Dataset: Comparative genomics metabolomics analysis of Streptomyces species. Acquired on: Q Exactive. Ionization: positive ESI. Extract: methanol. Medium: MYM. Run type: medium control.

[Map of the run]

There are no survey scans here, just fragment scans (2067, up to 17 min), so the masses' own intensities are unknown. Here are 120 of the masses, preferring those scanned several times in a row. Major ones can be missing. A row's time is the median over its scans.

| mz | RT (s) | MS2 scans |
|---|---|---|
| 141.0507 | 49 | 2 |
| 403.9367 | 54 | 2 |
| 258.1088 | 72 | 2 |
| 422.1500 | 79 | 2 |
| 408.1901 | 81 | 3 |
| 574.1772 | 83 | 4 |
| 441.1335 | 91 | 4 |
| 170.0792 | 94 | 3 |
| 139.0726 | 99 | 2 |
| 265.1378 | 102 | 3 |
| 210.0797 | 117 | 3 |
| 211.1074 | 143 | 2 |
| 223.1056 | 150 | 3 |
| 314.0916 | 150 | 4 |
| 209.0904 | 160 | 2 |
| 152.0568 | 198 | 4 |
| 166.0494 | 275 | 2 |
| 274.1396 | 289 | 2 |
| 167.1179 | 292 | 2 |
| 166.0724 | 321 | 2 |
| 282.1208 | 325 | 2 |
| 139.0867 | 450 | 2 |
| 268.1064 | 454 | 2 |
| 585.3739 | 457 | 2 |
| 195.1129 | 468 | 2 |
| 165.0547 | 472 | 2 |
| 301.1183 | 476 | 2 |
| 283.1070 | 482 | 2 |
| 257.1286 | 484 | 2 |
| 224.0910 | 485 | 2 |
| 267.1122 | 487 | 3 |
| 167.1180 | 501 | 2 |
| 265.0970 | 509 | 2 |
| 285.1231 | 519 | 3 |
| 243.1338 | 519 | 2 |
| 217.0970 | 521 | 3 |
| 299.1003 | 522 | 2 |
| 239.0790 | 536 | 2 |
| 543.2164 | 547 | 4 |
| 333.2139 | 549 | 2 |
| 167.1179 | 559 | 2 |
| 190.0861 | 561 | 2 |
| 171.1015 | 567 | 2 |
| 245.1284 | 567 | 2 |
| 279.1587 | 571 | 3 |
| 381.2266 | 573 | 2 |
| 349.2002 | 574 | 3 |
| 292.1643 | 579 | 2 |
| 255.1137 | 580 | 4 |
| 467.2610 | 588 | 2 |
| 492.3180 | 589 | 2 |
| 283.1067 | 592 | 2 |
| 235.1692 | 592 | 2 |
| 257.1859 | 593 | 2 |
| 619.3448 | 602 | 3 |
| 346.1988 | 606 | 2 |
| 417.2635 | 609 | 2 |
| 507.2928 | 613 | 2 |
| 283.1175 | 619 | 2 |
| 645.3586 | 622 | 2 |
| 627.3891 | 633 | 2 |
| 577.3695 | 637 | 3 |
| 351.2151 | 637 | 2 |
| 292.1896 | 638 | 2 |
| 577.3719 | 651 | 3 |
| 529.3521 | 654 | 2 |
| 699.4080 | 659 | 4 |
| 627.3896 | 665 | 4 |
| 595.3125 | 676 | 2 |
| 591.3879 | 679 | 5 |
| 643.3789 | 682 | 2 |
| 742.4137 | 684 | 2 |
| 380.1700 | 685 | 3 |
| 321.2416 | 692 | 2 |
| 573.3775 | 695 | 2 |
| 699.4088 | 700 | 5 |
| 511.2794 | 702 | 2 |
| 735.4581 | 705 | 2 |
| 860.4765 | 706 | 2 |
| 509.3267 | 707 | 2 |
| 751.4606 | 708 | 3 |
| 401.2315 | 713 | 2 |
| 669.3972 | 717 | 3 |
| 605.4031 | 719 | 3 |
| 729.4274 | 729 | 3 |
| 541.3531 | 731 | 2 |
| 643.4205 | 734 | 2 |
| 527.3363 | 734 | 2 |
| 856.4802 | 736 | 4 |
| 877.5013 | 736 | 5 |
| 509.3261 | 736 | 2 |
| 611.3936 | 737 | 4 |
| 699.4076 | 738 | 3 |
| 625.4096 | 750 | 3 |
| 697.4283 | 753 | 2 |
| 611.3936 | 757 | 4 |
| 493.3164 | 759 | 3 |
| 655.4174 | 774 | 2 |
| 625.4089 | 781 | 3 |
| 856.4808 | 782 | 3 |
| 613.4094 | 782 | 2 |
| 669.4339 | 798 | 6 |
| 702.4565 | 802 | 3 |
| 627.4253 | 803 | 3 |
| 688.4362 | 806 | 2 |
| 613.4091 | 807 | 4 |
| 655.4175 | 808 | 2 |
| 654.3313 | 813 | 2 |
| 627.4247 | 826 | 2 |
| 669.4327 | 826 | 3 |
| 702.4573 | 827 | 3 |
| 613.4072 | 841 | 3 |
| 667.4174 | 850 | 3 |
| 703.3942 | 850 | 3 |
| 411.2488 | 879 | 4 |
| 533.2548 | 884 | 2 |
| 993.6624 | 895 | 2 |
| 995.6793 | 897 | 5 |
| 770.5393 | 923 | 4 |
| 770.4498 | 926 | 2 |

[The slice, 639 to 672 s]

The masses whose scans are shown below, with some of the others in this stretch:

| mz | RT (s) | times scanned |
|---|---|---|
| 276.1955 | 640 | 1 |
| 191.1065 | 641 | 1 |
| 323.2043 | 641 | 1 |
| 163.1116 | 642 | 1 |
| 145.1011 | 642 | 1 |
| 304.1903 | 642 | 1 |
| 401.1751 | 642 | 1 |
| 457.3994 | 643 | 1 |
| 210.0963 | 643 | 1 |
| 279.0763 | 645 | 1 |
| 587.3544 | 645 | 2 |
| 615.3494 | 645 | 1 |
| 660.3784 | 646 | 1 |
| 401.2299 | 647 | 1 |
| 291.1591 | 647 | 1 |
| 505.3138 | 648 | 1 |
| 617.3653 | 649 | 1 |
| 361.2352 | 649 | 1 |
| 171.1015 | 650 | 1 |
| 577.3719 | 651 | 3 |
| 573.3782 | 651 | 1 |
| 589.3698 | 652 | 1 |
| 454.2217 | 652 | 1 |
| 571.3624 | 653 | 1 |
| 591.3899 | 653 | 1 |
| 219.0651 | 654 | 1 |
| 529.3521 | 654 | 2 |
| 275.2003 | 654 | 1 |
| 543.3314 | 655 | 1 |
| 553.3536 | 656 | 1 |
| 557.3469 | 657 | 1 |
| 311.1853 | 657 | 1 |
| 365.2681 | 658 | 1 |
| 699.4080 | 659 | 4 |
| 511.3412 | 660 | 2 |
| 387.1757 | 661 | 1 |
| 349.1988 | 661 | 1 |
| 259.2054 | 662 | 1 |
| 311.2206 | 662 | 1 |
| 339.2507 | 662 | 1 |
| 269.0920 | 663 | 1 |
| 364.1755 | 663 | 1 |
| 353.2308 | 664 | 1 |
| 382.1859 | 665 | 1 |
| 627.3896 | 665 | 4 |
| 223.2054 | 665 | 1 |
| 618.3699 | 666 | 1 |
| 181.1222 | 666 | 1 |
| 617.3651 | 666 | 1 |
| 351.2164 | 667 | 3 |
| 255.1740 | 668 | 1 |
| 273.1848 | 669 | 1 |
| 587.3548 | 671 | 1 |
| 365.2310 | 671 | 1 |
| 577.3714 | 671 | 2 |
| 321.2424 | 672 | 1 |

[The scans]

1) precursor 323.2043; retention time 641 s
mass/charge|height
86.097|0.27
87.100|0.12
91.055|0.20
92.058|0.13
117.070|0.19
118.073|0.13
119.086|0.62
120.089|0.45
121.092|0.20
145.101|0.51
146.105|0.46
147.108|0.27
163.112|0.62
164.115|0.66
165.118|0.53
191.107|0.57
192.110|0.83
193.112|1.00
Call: Low-mass fragments fit 163.112 C11H15O+, 145.101 C11H13+, 119.086 C9H11+, 117.070 C9H9+, 91.055 C7H7+, 86.097 C5H12N+. Commonly read as 91.055 (benzyl or tropylium), 86.097 (leucine or isoleucine immonium), though other structures fit.

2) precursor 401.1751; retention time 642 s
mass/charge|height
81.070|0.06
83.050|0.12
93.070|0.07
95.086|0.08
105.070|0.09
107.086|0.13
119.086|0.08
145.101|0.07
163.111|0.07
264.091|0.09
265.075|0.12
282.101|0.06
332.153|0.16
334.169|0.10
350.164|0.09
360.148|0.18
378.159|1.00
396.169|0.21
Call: Low-mass fragments fit 145.101 C11H13+, 119.086 C9H11+, 107.086 C8H11+, 105.070 C8H9+, 95.086 C7H11+, 93.070 C7H9+, 83.050 C5H7O+, 81.070 C6H9+.

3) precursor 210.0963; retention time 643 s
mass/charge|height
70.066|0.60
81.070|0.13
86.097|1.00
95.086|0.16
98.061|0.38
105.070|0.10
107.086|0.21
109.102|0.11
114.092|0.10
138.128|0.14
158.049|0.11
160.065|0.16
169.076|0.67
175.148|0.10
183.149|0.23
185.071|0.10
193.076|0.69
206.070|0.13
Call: Low-mass fragments fit 138.128 C9H16N+, 109.102 C8H13+, 107.086 C8H11+, 105.070 C8H9+, 98.061 C5H8NO+, 95.086 C7H11+, 86.097 C5H12N+, 81.070 C6H9+, 70.066 C4H8N+. Commonly read as 86.097 (leucine or isoleucine immonium), 70.066 (proline immonium), though other structures fit.

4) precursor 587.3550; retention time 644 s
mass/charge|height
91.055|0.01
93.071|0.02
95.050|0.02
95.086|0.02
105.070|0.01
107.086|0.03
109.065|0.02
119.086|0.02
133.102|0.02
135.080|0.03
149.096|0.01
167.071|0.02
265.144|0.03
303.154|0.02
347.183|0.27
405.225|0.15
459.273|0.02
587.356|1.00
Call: Low-mass fragments fit 167.071 C9H11O3+, 149.096 C10H13O+, 133.102 C10H13+, 119.086 C9H11+, 109.065 C7H9O+, 107.086 C8H11+, 105.070 C8H9+, 95.086 C7H11+, 95.050 C6H7O+, 93.071 C7H9+, 91.055 C7H7+. Formula candidates: C27H56O11P+ 0.40; C32H52NaO8+ 0.20.

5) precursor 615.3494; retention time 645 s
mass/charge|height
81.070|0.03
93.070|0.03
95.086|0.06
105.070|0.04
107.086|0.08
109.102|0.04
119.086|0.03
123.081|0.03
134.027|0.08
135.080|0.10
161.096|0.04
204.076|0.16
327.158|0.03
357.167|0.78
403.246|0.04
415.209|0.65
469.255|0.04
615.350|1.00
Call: C33H52NaO9+; most likely C33H52O9 as [M+Na]+. No structure assigned. Confidence 0.78.
Annotated peaks:
- 615.350 precursor
- 415.209 C22H32NaO6+
- 403.246 C22H36NaO5+
- 357.167 C19H26NaO5+
- 327.158 C18H24NaO4+
- 204.076 C10H13NaO3+•
- 161.096 C11H13O+
- 135.080 C9H11O+
- 119.086 C9H11+
- 109.102 C8H13+
- 107.086 C8H11+
- 105.070 C8H9+
- 95.086 C7H11+
- 81.070 C6H9+

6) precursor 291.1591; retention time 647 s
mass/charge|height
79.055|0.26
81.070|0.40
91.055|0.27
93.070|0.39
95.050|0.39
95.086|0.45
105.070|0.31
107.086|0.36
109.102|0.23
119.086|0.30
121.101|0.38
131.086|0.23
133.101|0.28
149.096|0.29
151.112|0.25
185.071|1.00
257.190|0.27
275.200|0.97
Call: C17H23O4+; most likely C17H22O4 as [M+H]+. No structure assigned. A better scan would help confirm this. Confidence 0.74.
Annotated peaks:
- 151.112 C10H15O+
- 149.096 C10H13O+
- 133.101 C10H13+
- 131.086 C10H11+
- 121.101 C9H13+
- 119.086 C9H11+
- 109.102 C8H13+
- 107.086 C8H11+
- 105.070 C8H9+
- 95.086 C7H11+
- 95.050 C6H7O+
- 93.070 C7H9+
- 91.055 C7H7+
- 81.070 C6H9+
- 79.055 C6H7+

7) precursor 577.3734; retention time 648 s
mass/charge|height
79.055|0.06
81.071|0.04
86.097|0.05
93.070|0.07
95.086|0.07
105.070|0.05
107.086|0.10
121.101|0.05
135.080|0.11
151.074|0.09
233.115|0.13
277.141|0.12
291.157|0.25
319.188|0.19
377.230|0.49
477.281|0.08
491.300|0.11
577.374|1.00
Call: Low-mass fragments fit 135.080 C9H11O+, 121.101 C9H13+, 107.086 C8H11+, 105.070 C8H9+, 95.086 C7H11+, 93.070 C7H9+, 86.097 C5H12N+.

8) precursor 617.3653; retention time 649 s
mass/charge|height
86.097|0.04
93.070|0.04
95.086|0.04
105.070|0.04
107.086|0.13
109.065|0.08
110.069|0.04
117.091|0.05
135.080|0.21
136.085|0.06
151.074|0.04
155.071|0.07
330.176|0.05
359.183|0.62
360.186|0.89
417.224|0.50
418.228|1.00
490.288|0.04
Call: Low-mass fragments fit 155.071 C8H11O3+, 135.080 C9H11O+, 109.065 C7H9O+, 107.086 C8H11+. Formula candidates: C30H53N2O11+ 0.13.

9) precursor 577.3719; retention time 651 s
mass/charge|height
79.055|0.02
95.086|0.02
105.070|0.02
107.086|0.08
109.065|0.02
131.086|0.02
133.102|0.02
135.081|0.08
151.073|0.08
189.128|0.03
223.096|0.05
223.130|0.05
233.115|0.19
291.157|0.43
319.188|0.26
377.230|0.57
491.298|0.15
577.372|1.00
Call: Low-mass fragments fit 135.081 C9H11O+, 107.086 C8H11+.

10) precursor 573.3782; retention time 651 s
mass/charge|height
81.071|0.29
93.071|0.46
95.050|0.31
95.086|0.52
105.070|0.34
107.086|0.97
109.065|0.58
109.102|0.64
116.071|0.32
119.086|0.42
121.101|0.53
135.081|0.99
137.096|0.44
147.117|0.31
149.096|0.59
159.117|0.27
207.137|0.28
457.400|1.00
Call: Low-mass fragments fit 159.117 C12H15+, 149.096 C10H13O+, 147.117 C11H15+, 137.096 C9H13O+, 135.081 C9H11O+, 121.101 C9H13+, 119.086 C9H11+, 116.071 C5H10NO2+, 109.102 C8H13+, 109.065 C7H9O+, 107.086 C8H11+, 105.070 C8H9+, 95.086 C7H11+, 95.050 C6H7O+, 93.071 C7H9+, 81.071 C6H9+.

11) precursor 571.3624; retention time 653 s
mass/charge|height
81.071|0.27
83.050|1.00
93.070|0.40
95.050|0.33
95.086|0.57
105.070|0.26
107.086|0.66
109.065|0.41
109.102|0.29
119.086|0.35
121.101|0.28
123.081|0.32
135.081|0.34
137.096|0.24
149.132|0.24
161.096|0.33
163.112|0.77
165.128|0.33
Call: C34H51O7+; most likely C34H50O7 as [M+H]+. No structure assigned. Confidence 0.99.
Annotated peaks:
- 165.128 C11H17O+
- 163.112 C11H15O+
- 161.096 C11H13O+
- 149.132 C11H17+
- 137.096 C9H13O+
- 135.081 C9H11O+
- 123.081 C8H11O+
- 121.101 C9H13+
- 119.086 C9H11+
- 109.102 C8H13+
- 109.065 C7H9O+
- 107.086 C8H11+
- 105.070 C8H9+
- 95.086 C7H11+
- 95.050 C6H7O+
- 93.070 C7H9+
- 83.050 C5H7O+
- 81.071 C6H9+
Candidates for C34H50O7 [M+H]+, with the chance of each:
- carbenoxolone, CC1(C(=O)O)CCC2(C)CCC3(C)C(=CC(=O)C4C5(C)CCC(OC(=O)CCC(=O)O)C(C)(C)C5CCC43C)C2C1: 0.19
- other: 0.81

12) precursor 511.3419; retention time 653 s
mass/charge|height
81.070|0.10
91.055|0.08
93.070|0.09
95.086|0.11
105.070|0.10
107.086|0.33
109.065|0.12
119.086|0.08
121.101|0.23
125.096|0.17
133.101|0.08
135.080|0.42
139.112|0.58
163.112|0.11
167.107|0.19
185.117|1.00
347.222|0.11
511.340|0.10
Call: The ion is C32H47O5+. Confidence 1.00.
Annotated peaks:
- 511.340 precursor
- 347.222 C21H31O4+
- 185.117 C10H17O3+
- 167.107 C10H15O2+
- 163.112 C11H15O+
- 139.112 C9H15O+
- 135.080 C9H11O+
- 133.101 C10H13+
- 125.096 C8H13O+
- 121.101 C9H13+
- 119.086 C9H11+
- 109.065 C7H9O+
- 107.086 C8H11+
- 105.070 C8H9+
- 95.086 C7H11+
- 93.070 C7H9+
- 91.055 C7H7+
- 81.070 C6H9+

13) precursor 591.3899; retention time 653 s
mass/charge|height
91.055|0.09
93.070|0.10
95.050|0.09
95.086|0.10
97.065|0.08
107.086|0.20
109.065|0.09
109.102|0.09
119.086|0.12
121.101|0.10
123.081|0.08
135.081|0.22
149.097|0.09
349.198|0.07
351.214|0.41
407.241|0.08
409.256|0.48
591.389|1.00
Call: Low-mass fragments fit 149.097 C10H13O+, 135.081 C9H11O+, 123.081 C8H11O+, 121.101 C9H13+, 119.086 C9H11+, 109.102 C8H13+, 109.065 C7H9O+, 107.086 C8H11+, 97.065 C6H9O+, 95.086 C7H11+, 95.050 C6H7O+, 93.070 C7H9+, 91.055 C7H7+. Commonly read as 91.055 (benzyl or tropylium), though other structures fit.

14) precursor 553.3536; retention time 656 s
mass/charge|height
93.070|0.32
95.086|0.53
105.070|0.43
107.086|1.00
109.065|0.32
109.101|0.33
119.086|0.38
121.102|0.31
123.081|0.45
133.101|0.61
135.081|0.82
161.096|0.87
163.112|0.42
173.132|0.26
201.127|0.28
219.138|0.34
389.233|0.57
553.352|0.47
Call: Comes out with scan 11, and the two masses fit one molecule, C34H50O7, as [M+H]+ there and [M+H-H2O]+ here. So this ion is probably C34H49O6+.
Annotated peaks:
- 553.352 precursor
- 389.233 C23H33O5+
- 219.138 C14H19O2+
- 201.127 C14H17O+
- 173.132 C13H17+
- 163.112 C11H15O+
- 161.096 C11H13O+
- 135.081 C9H11O+
- 133.101 C10H13+
- 123.081 C8H11O+
- 121.102 C9H13+
- 119.086 C9H11+
- 109.101 C8H13+
- 109.065 C7H9O+
- 107.086 C8H11+
- 105.070 C8H9+
- 95.086 C7H11+
- 93.070 C7H9+

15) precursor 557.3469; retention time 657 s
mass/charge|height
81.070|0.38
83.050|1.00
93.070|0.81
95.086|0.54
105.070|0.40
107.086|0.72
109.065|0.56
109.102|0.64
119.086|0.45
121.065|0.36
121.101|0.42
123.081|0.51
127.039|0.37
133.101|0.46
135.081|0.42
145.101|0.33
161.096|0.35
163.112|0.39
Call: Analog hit: Alisol C monoacetate | CC(=O)OC(CC(C)C1=C2CC(O)C3C4(C)CCC(=O)C(C)(C)C4CCC3(C)C2(C)CC1=O)C1OC1(C)C | [M+H]+ | delta +27.9949 | +CO. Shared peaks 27, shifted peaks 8. Likely C33H48O7, observed as [M+H]+. The link is tentative.
Annotated peaks:
- 163.112 C11H15O+
- 161.096 C11H13O+
- 145.101 C11H13+
- 135.081 C9H11O+
- 133.101 C10H13+
- 127.039 C6H7O3+
- 123.081 C8H11O+
- 121.101 C9H13+
- 121.065 C8H9O+
- 119.086 C9H11+
- 109.102 C8H13+
- 109.065 C7H9O+
- 107.086 C8H11+
- 105.070 C8H9+
- 95.086 C7H11+
- 93.070 C7H9+
- 83.050 C5H7O+
- 81.070 C6H9+

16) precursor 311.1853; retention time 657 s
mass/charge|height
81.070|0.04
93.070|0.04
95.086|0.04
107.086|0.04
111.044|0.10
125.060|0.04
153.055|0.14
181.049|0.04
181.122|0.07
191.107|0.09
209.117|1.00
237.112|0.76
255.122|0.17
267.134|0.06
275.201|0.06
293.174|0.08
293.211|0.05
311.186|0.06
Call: Tentative composition C17H27O5+. Confidence 0.89.
Annotated peaks:
- 311.186 precursor
- 255.122 C13H19O5+ (C4H8 lost)
- 237.112 C13H17O4+ (C4H10O lost)
- 209.117 C12H17O3+
- 191.107 C12H15O2+
- 181.122 C11H17O2+
- 181.049 C9H9O4+
- 153.055 C8H9O3+
- 111.044 C6H7O2+
- 95.086 C7H11+
- 81.070 C6H9+

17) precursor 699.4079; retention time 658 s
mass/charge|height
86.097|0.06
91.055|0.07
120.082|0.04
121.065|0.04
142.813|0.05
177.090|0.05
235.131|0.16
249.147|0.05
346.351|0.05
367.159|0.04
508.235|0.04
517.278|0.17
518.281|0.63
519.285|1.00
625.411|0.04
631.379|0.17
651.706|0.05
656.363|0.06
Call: The ion is C38H60NaO10+. A better scan would help confirm this.

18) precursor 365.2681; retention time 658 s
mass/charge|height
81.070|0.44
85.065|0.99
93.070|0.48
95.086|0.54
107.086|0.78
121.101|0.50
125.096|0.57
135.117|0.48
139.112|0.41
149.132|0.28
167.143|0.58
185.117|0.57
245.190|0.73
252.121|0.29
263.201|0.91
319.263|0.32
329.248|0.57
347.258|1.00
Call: The ion is C22H37O4+. Confidence 0.99.
Annotated peaks:
- 347.258 C22H35O3+ (H2O lost)
- 329.248 C22H33O2+ (2 H2O lost)
- 319.263 C21H35O2+ (CH2O2 lost)
- 263.201 C17H27O2+
- 245.190 C17H25O+
- 185.117 C10H17O3+
- 167.143 C11H19O+
- 149.132 C11H17+
- 139.112 C9H15O+
- 135.117 C10H15+
- 125.096 C8H13O+
- 121.101 C9H13+
- 107.086 C8H11+
- 95.086 C7H11+
- 93.070 C7H9+
- 85.065 C5H9O+
- 81.070 C6H9+

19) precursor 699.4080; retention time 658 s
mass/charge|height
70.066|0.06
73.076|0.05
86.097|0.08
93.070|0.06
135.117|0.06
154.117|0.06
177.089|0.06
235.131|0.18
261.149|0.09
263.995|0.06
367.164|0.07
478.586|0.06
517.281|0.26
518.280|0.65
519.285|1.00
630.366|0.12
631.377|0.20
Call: The ion is C38H60NaO10+. A better scan would help confirm this.

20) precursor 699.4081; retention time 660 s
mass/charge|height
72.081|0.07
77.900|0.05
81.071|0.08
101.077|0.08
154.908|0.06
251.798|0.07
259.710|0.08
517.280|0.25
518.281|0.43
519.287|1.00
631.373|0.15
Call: The ion is C38H60NaO10+. A better scan would help confirm this. Much of the strong signal is not assigned to this ion.

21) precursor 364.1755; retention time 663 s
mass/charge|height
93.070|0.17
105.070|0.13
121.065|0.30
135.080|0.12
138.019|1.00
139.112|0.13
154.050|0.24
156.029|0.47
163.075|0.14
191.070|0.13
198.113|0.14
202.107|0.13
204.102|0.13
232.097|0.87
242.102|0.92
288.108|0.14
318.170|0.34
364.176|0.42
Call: The ion is C19H26NO6+. Confidence 0.99.
Annotated peaks:
- 364.176 precursor
- 318.170 C18H24NO4+ (CH2O2 lost)
- 242.102 C11H16NO5+
- 232.097 C13H14NO3+
- 204.102 C12H14NO2+
- 202.107 C9H16NO4+
- 198.113 C10H16NO3+
- 191.070 C11H11O3+
- 163.075 C10H11O2+
- 156.029 C6H6NO4+
- 154.050 C7H8NO3+
- 139.112 C9H15O+
- 138.019 C6H4NO3+
- 135.080 C9H11O+
- 121.065 C8H9O+
- 105.070 C8H9+
- 93.070 C7H9+

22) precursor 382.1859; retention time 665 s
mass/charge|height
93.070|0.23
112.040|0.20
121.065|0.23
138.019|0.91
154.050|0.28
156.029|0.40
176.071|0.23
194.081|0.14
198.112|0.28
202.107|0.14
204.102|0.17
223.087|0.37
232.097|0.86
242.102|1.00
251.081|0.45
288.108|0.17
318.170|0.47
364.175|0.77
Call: C19H28NO7+; most likely C19H27NO7 as [M+H]+. No structure assigned. Confidence 0.96.
Annotated peaks:
- 364.175 C19H26NO6+ (H2O lost)
- 318.170 C18H24NO4+ (CH2O2 + H2O lost)
- 288.108 C12H18NO7+ (C7H10 lost)
- 242.102 C11H16NO5+
- 232.097 C13H14NO3+
- 204.102 C12H14NO2+
- 202.107 C9H16NO4+
- 198.112 C10H16NO3+
- 194.081 C10H12NO3+
- 176.071 C10H10NO2+
- 156.029 C6H6NO4+
- 154.050 C7H8NO3+
- 138.019 C6H4NO3+
- 121.065 C8H9O+
- 112.040 C5H6NO2+
- 93.070 C7H9+

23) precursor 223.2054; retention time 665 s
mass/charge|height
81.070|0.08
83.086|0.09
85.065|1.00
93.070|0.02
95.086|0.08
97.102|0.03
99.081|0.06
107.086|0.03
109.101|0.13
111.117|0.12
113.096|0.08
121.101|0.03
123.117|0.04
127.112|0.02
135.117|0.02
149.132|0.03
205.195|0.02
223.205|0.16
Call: The ion is C15H27O+. Confidence 1.00.
Annotated peaks:
- 223.205 precursor
- 123.117 C9H15+
- 113.096 C7H13O+
- 111.117 C8H15+
- 109.101 C8H13+
- 99.081 C6H11O+
- 95.086 C7H11+
- 85.065 C5H9O+
- 83.086 C6H11+
- 81.070 C6H9+

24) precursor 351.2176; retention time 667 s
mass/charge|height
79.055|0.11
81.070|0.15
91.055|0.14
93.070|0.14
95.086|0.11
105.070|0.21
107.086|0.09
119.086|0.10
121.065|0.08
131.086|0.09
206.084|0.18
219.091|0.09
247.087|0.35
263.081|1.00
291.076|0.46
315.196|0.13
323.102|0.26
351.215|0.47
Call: C20H31O5+; most likely C20H30O5 as [M+H]+. No structure assigned. Much of the strong signal is not assigned to this ion.

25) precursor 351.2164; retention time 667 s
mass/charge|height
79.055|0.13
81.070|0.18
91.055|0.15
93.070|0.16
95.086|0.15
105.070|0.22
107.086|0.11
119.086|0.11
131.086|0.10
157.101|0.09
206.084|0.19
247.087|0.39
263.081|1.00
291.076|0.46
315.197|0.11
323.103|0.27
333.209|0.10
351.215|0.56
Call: C20H31O5+; most likely C20H30O5 as [M+H]+. No structure assigned.

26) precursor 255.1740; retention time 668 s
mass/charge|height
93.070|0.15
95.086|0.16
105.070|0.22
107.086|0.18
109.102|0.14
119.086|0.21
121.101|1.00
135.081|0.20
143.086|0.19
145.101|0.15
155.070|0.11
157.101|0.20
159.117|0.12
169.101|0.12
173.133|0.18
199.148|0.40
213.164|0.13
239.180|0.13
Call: Tentative composition C18H23O+. This ion alone may not settle the call. Confidence 0.87.
Annotated peaks:
- 213.164 C16H21+ (C2H2O lost)
- 199.148 C15H19+ (C3H4O lost)
- 173.133 C13H17+ (C5H6O lost)
- 169.101 C13H13+ (C5H10O lost)
- 159.117 C12H15+ (C6H8O lost)
- 157.101 C12H13+ (C6H10O lost)
- 145.101 C11H13+
- 143.086 C11H11+
- 135.081 C9H11O+
- 121.101 C9H13+
- 119.086 C9H11+
- 109.102 C8H13+
- 107.086 C8H11+
- 105.070 C8H9+
- 95.086 C7H11+
- 93.070 C7H9+

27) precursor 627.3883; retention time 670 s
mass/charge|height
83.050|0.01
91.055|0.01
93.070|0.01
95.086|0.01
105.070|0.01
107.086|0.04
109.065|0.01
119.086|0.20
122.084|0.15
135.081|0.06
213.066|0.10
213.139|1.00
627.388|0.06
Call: Tentative composition C37H55O8+. This ion alone may not settle the call. Much of the strong signal is not assigned to this ion.

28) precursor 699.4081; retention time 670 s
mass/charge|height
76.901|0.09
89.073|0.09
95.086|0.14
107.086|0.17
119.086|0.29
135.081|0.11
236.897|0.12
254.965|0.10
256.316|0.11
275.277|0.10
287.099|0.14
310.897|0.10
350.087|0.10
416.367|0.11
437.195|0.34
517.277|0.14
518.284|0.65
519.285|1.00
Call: Tentative composition C38H60NaO10+. Confidence 0.51.
Annotated peaks:
- 518.284 C27H43NaO8+•
- 517.277 C27H42NaO8+
- 437.195 C24H30NaO6+
- 416.367 C28H48O2+•
- 135.081 C9H11O+
- 119.086 C9H11+
- 107.086 C8H11+
- 95.086 C7H11+

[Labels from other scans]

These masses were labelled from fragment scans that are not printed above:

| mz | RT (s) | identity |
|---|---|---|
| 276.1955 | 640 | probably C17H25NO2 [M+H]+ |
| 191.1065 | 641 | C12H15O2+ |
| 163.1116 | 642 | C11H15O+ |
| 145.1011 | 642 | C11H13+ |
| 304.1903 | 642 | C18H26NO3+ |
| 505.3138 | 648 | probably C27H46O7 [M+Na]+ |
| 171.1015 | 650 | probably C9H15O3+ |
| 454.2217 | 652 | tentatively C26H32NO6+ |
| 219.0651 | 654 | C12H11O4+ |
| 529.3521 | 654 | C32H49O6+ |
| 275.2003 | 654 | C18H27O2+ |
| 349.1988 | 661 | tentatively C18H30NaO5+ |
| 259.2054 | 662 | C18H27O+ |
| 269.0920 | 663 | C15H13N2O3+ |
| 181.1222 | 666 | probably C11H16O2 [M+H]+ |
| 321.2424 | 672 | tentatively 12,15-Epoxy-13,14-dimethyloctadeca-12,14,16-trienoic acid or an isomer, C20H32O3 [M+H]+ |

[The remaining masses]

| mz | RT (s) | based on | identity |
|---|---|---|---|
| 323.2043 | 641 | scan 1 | unlabelled |
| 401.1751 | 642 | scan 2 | unlabelled |
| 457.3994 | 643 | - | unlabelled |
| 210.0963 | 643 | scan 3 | unlabelled |
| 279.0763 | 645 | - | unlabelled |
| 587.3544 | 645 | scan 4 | unlabelled |
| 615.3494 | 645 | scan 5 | probably C33H52O9 [M+Na]+ |
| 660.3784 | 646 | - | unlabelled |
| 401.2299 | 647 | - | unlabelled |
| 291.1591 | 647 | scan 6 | probably C17H22O4 [M+H]+ |
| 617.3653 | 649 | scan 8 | unlabelled |
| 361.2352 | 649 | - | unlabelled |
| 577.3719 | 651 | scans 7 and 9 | unlabelled |
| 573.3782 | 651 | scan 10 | unlabelled |
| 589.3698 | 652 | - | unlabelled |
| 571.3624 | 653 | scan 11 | probably C34H50O7 [M+H]+ |
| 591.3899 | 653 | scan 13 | unlabelled |
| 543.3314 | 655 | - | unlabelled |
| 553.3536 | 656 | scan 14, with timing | probably [M+H-H2O]+ of the molecule that gives 571.3624 (C34H50O7) |
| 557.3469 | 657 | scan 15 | probably C33H48O7 [M+H]+ |
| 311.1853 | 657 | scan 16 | tentatively C17H27O5+ |
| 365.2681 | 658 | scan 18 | C22H37O4+ |
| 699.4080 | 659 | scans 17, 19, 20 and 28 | probably C38H60NaO10+ |
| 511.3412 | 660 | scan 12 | C32H47O5+ |
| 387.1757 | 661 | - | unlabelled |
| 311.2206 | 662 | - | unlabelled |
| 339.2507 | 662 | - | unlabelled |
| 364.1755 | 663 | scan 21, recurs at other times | C19H26NO6+ (perhaps background, or a peak's tail) |
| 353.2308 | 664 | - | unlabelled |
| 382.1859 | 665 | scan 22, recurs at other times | probably C19H27NO7 [M+H]+ (perhaps background, or a peak's tail) |
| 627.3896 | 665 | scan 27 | tentatively C37H55O8+ (the spectrum may be mixed) |
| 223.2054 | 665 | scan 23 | C15H27O+ |
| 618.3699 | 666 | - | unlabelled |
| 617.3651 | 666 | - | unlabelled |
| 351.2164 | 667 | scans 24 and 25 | probably C20H30O5 [M+H]+ (the spectrum may be mixed) |
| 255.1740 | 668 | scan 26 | tentatively C18H23O+ |
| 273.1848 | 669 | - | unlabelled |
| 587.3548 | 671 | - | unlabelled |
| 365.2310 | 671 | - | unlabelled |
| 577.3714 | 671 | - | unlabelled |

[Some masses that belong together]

- At 653 s, 2 masses probably come from one molecule, C34H50O7: 571.3624 [M+H]+ and 553.3536 [M+H-H2O]+.